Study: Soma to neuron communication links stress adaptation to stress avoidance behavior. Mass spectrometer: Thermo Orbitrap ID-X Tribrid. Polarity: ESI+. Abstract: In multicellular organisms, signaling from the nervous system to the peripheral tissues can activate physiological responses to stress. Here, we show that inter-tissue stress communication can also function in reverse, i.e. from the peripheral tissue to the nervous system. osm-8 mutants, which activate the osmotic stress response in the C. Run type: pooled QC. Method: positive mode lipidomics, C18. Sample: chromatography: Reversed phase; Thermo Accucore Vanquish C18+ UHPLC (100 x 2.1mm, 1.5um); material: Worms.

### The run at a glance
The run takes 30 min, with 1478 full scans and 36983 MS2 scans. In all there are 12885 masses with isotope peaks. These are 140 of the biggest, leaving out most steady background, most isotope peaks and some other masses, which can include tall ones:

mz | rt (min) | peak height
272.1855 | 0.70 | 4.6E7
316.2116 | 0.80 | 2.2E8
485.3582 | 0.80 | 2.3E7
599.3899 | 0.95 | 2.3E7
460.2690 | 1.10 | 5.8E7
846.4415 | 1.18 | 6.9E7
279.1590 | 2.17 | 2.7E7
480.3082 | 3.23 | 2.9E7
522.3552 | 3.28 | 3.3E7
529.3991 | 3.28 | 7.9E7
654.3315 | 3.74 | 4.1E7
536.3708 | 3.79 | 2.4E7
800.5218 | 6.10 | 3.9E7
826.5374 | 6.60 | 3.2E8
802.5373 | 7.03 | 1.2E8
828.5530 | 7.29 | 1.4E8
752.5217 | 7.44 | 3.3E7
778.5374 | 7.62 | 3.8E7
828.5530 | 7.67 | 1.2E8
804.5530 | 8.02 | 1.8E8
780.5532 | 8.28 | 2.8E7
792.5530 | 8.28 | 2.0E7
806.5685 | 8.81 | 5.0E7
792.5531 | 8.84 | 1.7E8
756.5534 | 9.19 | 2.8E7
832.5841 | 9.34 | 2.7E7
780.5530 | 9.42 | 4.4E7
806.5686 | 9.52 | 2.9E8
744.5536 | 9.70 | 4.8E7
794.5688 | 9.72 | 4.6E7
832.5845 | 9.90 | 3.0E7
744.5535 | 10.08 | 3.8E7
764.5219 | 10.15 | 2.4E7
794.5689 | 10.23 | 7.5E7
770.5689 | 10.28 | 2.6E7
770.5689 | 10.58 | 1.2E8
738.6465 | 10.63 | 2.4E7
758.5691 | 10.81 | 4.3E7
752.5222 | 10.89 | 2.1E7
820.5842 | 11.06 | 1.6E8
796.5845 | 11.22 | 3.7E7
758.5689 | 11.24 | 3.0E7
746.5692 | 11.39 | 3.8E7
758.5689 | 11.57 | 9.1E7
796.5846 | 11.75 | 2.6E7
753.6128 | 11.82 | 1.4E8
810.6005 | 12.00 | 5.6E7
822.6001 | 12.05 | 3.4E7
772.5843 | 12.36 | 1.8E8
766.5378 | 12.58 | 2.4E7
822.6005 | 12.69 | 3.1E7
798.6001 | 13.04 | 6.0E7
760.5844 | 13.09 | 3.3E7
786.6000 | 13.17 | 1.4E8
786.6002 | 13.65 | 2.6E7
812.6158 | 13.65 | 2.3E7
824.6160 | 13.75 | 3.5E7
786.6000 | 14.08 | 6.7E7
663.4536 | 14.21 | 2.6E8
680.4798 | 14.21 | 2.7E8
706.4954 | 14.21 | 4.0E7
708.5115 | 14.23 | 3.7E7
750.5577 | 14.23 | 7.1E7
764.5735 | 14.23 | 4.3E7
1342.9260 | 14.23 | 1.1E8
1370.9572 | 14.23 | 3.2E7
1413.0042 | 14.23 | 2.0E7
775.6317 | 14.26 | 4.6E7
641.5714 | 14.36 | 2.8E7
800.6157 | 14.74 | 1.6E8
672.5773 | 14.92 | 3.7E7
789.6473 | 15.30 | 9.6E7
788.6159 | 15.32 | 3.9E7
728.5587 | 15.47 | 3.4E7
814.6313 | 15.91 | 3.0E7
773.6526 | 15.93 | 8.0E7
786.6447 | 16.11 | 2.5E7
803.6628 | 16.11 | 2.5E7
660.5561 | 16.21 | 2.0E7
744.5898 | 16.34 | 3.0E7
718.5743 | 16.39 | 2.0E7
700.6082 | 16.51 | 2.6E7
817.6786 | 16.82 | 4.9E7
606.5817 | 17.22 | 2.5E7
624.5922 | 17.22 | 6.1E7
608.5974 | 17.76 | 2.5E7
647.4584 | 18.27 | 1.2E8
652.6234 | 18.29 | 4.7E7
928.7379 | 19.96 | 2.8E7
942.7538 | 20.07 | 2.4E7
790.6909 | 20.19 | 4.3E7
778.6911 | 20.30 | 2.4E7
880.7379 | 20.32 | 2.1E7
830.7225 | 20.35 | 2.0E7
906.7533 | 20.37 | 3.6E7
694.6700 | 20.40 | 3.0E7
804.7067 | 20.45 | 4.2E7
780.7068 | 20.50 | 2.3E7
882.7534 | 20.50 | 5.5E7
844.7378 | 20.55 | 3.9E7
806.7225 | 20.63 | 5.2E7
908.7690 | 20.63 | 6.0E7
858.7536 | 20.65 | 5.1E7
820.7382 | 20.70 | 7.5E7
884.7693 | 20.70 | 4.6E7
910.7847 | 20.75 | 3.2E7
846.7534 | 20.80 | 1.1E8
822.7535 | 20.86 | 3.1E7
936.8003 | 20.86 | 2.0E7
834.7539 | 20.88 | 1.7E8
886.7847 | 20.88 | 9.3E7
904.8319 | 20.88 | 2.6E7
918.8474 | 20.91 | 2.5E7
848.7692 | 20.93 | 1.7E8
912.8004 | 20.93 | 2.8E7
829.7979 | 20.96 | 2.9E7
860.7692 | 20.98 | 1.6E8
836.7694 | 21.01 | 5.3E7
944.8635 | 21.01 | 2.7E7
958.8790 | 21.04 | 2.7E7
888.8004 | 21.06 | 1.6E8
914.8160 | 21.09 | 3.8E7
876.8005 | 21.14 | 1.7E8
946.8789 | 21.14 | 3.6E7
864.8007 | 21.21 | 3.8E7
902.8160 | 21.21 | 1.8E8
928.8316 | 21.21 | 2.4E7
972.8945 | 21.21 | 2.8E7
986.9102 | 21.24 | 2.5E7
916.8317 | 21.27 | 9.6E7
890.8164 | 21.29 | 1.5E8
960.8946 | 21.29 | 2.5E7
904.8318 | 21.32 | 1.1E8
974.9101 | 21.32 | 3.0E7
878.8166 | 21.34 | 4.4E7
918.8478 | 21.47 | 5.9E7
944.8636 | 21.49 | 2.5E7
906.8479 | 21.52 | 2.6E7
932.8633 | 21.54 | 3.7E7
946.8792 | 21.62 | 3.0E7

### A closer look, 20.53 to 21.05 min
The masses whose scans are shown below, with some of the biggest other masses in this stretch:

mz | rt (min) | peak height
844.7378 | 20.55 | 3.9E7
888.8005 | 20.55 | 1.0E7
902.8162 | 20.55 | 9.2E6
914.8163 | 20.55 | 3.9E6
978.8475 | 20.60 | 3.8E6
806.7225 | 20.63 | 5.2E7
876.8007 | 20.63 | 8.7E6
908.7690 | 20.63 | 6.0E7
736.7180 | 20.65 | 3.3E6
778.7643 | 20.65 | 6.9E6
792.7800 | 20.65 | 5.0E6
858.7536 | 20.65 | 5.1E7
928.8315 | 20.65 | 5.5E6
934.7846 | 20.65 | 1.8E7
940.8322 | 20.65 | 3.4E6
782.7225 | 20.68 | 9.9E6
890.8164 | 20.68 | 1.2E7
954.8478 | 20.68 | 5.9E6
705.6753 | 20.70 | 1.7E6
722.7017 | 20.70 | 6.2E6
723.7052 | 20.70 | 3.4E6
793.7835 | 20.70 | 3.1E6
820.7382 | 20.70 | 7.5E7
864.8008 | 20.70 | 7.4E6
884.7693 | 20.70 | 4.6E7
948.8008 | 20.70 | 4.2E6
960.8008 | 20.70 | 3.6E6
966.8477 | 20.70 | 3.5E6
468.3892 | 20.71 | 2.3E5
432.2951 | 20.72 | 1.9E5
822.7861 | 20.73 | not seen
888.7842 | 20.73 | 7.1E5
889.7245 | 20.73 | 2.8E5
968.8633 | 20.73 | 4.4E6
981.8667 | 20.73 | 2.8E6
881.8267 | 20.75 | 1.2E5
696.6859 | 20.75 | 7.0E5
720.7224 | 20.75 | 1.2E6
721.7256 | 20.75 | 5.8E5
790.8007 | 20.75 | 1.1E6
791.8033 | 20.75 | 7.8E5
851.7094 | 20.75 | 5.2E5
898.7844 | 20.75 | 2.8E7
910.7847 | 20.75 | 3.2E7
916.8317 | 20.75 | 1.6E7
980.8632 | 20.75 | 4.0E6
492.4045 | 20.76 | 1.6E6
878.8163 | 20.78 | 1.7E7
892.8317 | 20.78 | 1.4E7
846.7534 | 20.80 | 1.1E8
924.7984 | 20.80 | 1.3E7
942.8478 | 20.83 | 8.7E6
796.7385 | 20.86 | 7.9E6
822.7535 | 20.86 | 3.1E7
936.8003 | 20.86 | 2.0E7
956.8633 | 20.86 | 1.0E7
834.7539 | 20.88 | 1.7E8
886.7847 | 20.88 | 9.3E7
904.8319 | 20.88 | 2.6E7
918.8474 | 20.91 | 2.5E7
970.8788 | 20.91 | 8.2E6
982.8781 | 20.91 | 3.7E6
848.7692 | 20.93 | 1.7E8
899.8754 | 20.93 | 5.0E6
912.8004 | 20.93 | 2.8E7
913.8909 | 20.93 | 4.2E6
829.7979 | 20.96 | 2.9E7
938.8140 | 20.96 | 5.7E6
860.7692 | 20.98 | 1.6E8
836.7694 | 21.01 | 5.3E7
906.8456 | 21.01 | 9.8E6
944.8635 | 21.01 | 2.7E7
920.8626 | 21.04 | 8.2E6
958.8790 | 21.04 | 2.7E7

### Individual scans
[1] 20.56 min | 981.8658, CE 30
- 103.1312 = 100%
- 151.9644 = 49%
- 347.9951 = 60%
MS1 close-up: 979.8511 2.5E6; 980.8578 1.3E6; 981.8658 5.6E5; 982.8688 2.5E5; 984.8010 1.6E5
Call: Ion formula probably C63H114NO6+. What was isolated is the M+1 isotope of that ion.

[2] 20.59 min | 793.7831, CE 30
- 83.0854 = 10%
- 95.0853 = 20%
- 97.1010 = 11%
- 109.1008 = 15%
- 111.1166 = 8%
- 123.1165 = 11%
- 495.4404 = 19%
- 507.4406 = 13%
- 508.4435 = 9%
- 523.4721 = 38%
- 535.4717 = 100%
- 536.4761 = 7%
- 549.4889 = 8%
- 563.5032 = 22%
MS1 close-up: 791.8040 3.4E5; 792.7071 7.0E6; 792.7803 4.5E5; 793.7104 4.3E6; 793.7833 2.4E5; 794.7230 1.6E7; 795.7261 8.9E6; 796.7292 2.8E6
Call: Ion formula probably C51H102NO4+. What was isolated is the M+1 isotope of that ion. The spectrum may be mixed.

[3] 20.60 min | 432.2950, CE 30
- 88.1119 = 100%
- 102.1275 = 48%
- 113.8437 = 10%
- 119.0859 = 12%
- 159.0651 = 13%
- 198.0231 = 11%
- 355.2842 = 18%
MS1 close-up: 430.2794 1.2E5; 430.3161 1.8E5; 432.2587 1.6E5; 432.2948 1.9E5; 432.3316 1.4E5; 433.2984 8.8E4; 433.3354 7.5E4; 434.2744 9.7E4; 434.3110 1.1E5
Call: Ion formula probably C22H42NO7+. The spectrum may be mixed.
Ranked candidates for C22H38O7 [M+NH4]+:
  Ascorbyl palmitate, CCCCCCCCCCCCCCCC(=O)OCC(O)C1OC(=O)C(O)=C1O: 0.14
  other: 0.86
Assigned peaks:
  88.1119 C5H14N+
  102.1275 C6H16N+
  119.0859 C9H11+
  159.0651 C7H11O4+
  355.2842 C21H39O4+ loss of CH3NO3

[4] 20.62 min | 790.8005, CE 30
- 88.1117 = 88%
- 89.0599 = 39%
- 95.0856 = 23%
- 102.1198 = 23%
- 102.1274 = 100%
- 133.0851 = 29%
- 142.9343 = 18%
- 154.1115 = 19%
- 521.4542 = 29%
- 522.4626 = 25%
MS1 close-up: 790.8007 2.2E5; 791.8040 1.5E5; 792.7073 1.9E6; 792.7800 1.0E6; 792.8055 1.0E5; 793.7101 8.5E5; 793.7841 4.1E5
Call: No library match. No formula scored well. By mass alone: 102.1274 C6H16N+, 95.0856 C7H11+, 89.0599 C4H9O2+, 88.1117 C5H14N+.

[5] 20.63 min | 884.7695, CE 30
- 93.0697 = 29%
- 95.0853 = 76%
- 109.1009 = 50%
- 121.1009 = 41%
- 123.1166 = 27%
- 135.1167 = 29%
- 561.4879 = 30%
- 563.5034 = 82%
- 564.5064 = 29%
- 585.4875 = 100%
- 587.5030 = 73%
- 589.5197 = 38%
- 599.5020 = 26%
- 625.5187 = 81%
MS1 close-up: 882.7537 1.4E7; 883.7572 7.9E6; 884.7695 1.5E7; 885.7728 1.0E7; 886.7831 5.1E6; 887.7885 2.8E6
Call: Lipid: TG 53:5 (C56H98O6, [M+NH4]+). Sum composition; the individual chains are not resolved.
Assigned peaks:
  93.0697 C7H9+
  95.0853 C7H11+
  109.1009 C8H13+
  121.1009 C9H13+
  123.1166 C9H15+
  135.1167 C10H15+
  561.4879 C36H65O4+
  563.5034 C36H67O4+
  585.4875 C38H65O4+
  587.5030 C38H67O4+
  599.5020 C39H67O4+
  625.5187 C41H69O4+

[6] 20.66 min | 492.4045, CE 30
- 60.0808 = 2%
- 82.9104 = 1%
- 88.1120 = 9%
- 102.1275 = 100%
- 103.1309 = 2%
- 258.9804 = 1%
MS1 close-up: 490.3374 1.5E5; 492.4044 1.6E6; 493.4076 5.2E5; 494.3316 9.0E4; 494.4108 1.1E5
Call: Ion formula probably C30H54NO4+.
Assigned peaks:
  88.1120 C5H14N+
  102.1275 C6H16N+

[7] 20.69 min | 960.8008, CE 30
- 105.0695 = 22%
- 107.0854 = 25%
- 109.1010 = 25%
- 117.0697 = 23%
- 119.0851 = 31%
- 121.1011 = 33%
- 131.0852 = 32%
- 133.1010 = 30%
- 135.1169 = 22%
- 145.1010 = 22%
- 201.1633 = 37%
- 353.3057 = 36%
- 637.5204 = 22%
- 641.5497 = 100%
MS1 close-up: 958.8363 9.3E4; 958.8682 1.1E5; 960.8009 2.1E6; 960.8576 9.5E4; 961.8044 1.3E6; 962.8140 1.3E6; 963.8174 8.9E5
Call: Level 3: TG 59:9 | C62H102O6 | [M+NH4]+.
Assigned peaks:
  105.0695 C8H9+
  107.0854 C8H11+
  109.1010 C8H13+
  117.0697 C9H9+
  119.0851 C9H11+
  121.1011 C9H13+
  131.0852 C10H11+
  133.1010 C10H13+
  135.1169 C10H15+
  145.1010 C11H13+
  201.1633 C15H21+
  641.5497 C42H73O4+

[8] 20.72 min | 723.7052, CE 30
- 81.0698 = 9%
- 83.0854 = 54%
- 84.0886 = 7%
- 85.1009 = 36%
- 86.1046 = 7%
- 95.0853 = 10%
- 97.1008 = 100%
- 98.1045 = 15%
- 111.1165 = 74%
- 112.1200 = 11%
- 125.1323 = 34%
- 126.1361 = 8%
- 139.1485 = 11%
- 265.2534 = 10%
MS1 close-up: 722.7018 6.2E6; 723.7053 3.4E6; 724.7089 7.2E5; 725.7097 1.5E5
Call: Ion formula probably C46H92NO4+. What was isolated is the M+1 isotope of that ion.

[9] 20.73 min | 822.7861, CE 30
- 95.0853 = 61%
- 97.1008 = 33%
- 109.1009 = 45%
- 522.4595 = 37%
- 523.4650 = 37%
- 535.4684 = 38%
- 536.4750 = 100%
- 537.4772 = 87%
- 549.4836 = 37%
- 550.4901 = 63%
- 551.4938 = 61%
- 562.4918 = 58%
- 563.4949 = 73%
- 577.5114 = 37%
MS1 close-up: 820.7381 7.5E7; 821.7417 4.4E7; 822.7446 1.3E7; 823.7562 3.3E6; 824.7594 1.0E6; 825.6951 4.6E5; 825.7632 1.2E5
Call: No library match. No formula scored well. By mass alone: 109.1009 C8H13+, 97.1008 C7H13+, 95.0853 C7H11+.

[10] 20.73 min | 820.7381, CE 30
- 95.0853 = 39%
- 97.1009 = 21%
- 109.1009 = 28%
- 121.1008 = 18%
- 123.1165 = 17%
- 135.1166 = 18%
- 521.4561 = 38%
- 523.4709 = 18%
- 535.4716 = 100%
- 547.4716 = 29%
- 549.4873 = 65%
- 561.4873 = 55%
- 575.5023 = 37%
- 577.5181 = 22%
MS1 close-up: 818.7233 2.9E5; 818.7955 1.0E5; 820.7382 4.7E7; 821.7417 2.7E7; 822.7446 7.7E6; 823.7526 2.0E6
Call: Lipid: TG 48:2 (C51H94O6, [M+NH4]+). Only the total of carbons and double bonds is known.
Assigned peaks:
  95.0853 C7H11+
  97.1009 C7H13+
  109.1009 C8H13+
  121.1008 C9H13+
  123.1165 C9H15+
  135.1166 C10H15+
  521.4561 C33H61O4+
  523.4709 C33H63O4+
  535.4716 C34H63O4+
  547.4716 C35H63O4+
  549.4873 C35H65O4+
  561.4873 C36H65O4+
  575.5023 C37H67O4+
  577.5181 C37H69O4+

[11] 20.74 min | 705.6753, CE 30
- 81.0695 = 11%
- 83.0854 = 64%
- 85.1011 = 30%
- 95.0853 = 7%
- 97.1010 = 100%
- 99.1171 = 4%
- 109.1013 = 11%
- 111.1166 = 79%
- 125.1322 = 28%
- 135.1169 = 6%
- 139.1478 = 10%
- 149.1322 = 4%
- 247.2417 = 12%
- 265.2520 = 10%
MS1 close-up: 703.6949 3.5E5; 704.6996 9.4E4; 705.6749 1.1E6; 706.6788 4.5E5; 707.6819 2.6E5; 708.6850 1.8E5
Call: Ion formula probably C46H89O4+.
Assigned peaks:
  81.0695 C6H9+
  83.0854 C6H11+
  85.1011 C6H13+
  95.0853 C7H11+
  97.1010 C7H13+
  99.1171 C7H15+
  109.1013 C8H13+
  111.1166 C8H15+
  125.1322 C9H17+
  135.1169 C10H15+
  139.1478 C10H19+
  149.1322 C11H17+
  247.2417 C18H31+
  265.2520 C18H33O+

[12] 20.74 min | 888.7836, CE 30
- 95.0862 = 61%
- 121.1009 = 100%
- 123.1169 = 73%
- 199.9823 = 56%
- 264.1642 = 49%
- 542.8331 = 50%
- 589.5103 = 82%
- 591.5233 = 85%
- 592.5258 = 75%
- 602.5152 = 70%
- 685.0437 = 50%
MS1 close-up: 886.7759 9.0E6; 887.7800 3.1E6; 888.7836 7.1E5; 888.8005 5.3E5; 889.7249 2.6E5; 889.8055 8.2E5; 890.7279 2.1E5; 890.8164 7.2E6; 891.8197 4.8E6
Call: Ion formula probably C56H104NO6+. What was isolated is the M+2 isotope of that ion.

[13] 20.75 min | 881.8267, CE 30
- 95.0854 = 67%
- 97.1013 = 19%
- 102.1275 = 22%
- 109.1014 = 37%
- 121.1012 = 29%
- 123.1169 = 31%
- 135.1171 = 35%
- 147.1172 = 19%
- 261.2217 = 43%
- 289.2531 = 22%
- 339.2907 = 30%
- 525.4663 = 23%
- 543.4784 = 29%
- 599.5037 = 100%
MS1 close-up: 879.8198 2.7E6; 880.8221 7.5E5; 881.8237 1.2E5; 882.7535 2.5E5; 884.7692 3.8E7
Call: Ion formula probably C54H109N2O6+. This ion alone may not settle the call.
Assigned peaks:
  95.0854 C7H11+
  97.1013 C7H13+
  102.1275 C6H16N+
  109.1014 C8H13+
  121.1012 C9H13+
  123.1169 C9H15+
  135.1171 C10H15+
  147.1172 C11H15+
  261.2217 C18H29O+
  339.2907 C24H37N+•

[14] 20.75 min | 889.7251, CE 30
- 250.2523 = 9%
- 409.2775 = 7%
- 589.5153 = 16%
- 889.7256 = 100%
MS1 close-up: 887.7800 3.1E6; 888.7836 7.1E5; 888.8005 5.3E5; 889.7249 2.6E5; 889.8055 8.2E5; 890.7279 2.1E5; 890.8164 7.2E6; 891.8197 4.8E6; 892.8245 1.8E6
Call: Elutes with scan 5, and together they fit one molecule, C56H98O6, as [M+NH4]+ there and [M+Na]+ here. That would make the ion C56H98NaO6+.
Assigned peaks:
  589.5153 C36H70NaO4+
  889.7256 C56H98NaO6+ (precursor)

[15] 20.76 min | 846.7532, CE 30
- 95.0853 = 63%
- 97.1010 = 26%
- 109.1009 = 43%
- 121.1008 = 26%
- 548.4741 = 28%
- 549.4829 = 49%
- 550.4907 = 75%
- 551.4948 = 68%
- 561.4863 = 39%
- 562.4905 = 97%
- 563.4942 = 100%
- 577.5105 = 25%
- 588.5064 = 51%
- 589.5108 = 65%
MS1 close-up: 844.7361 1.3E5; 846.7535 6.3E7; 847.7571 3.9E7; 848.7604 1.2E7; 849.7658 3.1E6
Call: triacylglycerol; TG 50:3; C53H96O6; [M+NH4]+.
Assigned peaks:
  95.0853 C7H11+
  97.1010 C7H13+
  109.1009 C8H13+
  121.1008 C9H13+
  561.4863 C36H65O4+

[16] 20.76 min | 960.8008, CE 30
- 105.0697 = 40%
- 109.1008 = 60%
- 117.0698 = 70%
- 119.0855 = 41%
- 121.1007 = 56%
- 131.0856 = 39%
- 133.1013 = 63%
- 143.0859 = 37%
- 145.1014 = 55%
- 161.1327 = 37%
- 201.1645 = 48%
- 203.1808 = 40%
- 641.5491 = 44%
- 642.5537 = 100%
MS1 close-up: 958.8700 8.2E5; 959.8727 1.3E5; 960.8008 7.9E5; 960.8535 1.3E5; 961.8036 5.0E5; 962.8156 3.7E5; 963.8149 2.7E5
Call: The ion is C62H106NO6+. Class: Glycerolipids.
Assigned peaks:
  105.0697 C8H9+
  109.1008 C8H13+
  117.0698 C9H9+
  119.0855 C9H11+
  121.1007 C9H13+
  131.0856 C10H11+
  133.1013 C10H13+
  143.0859 C11H11+
  145.1014 C11H13+
  161.1327 C12H17+
  641.5491 C42H73O4+

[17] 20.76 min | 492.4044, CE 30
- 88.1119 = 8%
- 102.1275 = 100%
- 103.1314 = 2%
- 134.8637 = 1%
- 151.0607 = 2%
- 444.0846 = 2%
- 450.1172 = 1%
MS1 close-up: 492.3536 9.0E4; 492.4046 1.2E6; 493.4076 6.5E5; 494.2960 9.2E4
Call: Ion formula probably C30H54NO4+.
Assigned peaks:
  88.1119 C5H14N+
  102.1275 C6H16N+

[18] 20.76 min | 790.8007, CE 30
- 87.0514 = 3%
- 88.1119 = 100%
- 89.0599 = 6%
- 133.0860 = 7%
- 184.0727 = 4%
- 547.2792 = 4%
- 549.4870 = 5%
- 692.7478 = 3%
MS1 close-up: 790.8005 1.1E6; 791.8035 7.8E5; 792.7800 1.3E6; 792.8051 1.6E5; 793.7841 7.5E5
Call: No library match. No formula scored well. By mass alone: 133.0860 C6H13O3+, 89.0599 C4H9O2+, 88.1119 C5H14N+.

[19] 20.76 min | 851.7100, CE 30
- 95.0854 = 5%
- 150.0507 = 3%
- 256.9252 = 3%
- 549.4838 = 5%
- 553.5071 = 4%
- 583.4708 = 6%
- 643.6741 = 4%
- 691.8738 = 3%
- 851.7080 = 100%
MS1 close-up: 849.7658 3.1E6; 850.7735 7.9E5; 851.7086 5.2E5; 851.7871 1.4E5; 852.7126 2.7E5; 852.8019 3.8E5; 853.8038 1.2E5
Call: Comes out with scan 15, and together they fit one molecule, C53H96O6, as [M+NH4]+ there and [M+Na]+ here. That would make the ion C53H96NaO6+.
Assigned peaks:
  95.0854 C7H11+
  549.4838 C33H66NaO4+
  583.4708 C38H63O4+
  643.6741 C45H87O+
  851.7080 C53H96NaO6+ (precursor)

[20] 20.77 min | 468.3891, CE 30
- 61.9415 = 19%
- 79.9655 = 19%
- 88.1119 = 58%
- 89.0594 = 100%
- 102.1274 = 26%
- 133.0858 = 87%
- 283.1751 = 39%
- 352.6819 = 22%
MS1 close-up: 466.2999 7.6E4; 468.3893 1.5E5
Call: Ion formula probably C24H54NO7+. Class: Organooxygen compounds.
Assigned peaks:
  283.1751 C12H27O7+

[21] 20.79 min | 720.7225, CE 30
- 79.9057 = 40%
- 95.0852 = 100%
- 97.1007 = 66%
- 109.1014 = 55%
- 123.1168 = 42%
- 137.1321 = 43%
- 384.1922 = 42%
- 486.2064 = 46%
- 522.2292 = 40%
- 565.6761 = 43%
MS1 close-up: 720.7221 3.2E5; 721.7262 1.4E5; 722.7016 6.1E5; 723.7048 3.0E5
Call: Ion formula probably C47H94NO3+.
Ranked candidates for C47H90O3 [M+NH4]+:
  [(Z)-29-hydroxynonacos-8-enyl] (Z)-octadec-9-enoate, CCCCCCCCC=CCCCCCCCC(=O)OCCCCCCCC=CCCCCCCCCCCCCCCCCCCCCO: 0.10
  other: 0.90
Assigned peaks:
  95.0852 C7H11+
  97.1007 C7H13+
  109.1014 C8H13+
  123.1168 C9H15+
  137.1321 C10H17+

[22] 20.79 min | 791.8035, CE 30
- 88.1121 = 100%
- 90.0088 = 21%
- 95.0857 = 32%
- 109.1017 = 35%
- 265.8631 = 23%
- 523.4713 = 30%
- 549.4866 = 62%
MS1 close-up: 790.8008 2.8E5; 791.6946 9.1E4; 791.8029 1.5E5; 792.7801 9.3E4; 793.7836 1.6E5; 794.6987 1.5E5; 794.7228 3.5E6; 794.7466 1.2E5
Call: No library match. No formula scored well. By mass alone: 95.0857 C7H11+, 88.1121 C5H14N+.

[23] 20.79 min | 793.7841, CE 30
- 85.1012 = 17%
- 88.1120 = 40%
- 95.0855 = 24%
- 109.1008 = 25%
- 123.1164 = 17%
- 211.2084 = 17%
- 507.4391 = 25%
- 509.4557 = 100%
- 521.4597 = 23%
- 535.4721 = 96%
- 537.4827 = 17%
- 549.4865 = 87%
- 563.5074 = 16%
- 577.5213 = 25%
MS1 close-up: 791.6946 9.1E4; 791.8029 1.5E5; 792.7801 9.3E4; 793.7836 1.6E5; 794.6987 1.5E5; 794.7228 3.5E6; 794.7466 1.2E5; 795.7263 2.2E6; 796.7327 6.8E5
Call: Ion formula probably C51H102NO4+. What was isolated is the M+1 isotope of that ion.

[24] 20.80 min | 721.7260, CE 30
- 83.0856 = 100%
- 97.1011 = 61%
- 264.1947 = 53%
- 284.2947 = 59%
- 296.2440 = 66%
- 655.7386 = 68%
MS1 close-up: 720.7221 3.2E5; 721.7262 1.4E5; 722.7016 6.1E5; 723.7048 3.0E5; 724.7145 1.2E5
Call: Ion formula probably C47H94NO3+. What was isolated is the M+1 isotope of that ion.

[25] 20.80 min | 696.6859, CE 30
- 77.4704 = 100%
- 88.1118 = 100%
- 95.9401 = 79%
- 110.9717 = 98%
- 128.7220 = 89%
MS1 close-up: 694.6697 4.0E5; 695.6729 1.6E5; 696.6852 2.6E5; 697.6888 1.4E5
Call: Ion formula probably C44H90NO4+. Some main peaks are unassigned, so the spectrum may be mixed.

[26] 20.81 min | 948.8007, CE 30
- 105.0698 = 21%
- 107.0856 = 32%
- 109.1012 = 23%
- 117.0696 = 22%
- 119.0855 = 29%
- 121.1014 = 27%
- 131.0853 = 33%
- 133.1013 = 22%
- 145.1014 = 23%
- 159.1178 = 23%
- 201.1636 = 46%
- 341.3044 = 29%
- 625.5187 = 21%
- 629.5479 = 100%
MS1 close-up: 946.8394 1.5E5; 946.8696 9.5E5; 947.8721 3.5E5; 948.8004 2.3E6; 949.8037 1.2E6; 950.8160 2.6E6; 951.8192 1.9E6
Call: Ion formula probably C61H106NO6+.
Assigned peaks:
  105.0698 C8H9+
  107.0856 C8H11+
  109.1012 C8H13+
  117.0696 C9H9+
  119.0855 C9H11+
  121.1014 C9H13+
  131.0853 C10H11+
  133.1013 C10H13+
  145.1014 C11H13+
  201.1636 C15H21+
  341.3044 C21H41O3+
  625.5187 C41H69O4+
  629.5479 C41H73O4+

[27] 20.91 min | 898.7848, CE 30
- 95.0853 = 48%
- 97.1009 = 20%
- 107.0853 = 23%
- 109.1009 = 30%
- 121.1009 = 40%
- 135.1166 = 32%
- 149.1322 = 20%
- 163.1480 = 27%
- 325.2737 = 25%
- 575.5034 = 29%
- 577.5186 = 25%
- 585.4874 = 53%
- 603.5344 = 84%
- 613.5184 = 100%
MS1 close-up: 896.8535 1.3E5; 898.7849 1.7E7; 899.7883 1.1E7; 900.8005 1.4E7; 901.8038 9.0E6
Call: [M+NH4]+ of TG 54:5, C57H100O6 (rule-based lipid annotation).
Assigned peaks:
  95.0853 C7H11+
  97.1009 C7H13+
  107.0853 C8H11+
  109.1009 C8H13+
  121.1009 C9H13+
  135.1166 C10H15+
  149.1322 C11H17+
  163.1480 C12H19+
  325.2737 C20H37O3+
  575.5034 C37H67O4+
  577.5186 C37H69O4+
  585.4874 C38H65O4+
  603.5344 C39H71O4+
  613.5184 C40H69O4+

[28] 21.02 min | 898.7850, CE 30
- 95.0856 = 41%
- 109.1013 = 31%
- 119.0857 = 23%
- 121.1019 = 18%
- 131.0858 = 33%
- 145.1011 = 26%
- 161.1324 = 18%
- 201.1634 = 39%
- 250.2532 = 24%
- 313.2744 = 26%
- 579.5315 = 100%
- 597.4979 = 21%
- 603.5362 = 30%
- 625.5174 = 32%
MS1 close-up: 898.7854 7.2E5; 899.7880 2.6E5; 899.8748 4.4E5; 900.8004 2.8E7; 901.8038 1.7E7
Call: The ion is C57H104NO6+. Class: Glycerolipids.
Assigned peaks:
  95.0856 C7H11+
  109.1013 C8H13+
  119.0857 C9H11+
  121.1019 C9H13+
  131.0858 C10H11+
  145.1011 C11H13+
  161.1324 C12H17+
  201.1634 C15H21+
  250.2532 C17H32N+
  625.5174 C41H69O4+

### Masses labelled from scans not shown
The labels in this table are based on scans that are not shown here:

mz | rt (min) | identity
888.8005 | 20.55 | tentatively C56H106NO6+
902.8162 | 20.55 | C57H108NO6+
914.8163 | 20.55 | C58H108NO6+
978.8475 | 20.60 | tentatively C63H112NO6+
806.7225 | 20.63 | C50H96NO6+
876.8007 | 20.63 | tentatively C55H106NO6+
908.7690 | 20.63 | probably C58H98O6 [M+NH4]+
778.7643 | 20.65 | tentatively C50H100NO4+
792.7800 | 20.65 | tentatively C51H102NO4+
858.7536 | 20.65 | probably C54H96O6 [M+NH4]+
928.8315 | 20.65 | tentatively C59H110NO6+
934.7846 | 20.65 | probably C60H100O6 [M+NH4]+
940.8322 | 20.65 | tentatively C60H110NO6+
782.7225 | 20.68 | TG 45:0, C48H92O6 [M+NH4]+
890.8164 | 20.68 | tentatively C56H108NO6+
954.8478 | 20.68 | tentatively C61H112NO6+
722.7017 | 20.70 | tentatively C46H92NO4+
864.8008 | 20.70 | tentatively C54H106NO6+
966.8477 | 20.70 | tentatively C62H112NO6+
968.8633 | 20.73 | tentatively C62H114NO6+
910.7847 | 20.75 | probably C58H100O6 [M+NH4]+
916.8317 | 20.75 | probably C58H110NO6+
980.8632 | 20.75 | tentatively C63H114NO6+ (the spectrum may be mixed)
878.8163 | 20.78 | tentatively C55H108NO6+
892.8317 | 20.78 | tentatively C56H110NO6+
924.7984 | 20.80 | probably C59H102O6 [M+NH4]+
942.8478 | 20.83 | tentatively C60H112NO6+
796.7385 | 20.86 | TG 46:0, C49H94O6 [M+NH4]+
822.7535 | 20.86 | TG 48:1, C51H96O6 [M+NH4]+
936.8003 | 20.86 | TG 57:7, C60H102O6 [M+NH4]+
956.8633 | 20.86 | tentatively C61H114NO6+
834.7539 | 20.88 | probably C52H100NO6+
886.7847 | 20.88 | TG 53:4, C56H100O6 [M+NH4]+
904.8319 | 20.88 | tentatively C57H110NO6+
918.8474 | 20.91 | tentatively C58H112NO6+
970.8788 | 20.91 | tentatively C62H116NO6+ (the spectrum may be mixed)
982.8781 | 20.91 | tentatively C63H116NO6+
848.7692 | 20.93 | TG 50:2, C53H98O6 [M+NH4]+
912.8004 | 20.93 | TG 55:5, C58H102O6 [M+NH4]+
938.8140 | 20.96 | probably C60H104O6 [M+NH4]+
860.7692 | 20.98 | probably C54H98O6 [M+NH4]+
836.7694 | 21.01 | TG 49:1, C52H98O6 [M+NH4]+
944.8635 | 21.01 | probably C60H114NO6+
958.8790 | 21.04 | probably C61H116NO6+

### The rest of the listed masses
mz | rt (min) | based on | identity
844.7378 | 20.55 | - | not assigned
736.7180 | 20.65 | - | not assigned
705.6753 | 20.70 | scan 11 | tentatively C46H89O4+
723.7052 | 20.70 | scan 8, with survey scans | probably an isotope peak of 722.7017
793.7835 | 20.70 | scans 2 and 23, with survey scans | probably an isotope peak of 792.7800
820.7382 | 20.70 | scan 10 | TG 48:2, C51H94O6 [M+NH4]+
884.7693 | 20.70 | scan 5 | TG 53:5, C56H98O6 [M+NH4]+
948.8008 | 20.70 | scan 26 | tentatively C61H106NO6+
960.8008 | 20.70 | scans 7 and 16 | TG 59:9, C62H102O6 [M+NH4]+
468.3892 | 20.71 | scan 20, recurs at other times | tentatively C24H54NO7+ (perhaps background, or a peak's tail)
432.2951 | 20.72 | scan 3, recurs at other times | tentatively C22H42NO7+ (the spectrum may be mixed) (perhaps background, or a peak's tail)
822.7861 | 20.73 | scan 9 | not assigned
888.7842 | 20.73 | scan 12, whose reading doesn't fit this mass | not assigned
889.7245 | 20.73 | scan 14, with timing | probably [M+Na]+ of the molecule that gives 884.7693 (TG 53:5)
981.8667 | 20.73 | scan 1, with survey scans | probably an isotope peak of 980.8632
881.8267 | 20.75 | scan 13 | tentatively C54H109N2O6+
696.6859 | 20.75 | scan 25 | tentatively C44H90NO4+ (the spectrum may be mixed)
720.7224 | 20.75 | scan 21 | tentatively C47H94NO3+
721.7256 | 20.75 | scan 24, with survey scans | probably an isotope peak of 720.7224
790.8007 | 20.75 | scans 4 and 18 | not assigned
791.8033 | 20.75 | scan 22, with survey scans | probably an isotope peak of 790.8007
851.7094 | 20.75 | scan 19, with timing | probably [M+Na]+ of the molecule that gives 846.7534 (TG 50:3)
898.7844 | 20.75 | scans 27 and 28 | TG 54:5, C57H100O6 [M+NH4]+
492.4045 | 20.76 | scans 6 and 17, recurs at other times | tentatively C30H54NO4+ (perhaps background, or a peak's tail)
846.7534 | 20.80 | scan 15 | TG 50:3, C53H96O6 [M+NH4]+
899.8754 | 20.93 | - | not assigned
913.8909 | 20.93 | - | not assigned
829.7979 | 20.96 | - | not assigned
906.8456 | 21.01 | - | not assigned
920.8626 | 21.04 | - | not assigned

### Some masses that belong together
- At 20.70 min, 2 masses probably come from one molecule, TG 53:5 (C56H98O6): 884.7693 [M+NH4]+ and 889.7245 [M+Na]+.
- At 20.80 min, 2 masses probably come from one molecule, TG 50:3 (C53H96O6): 846.7534 [M+NH4]+ and 851.7094 [M+Na]+.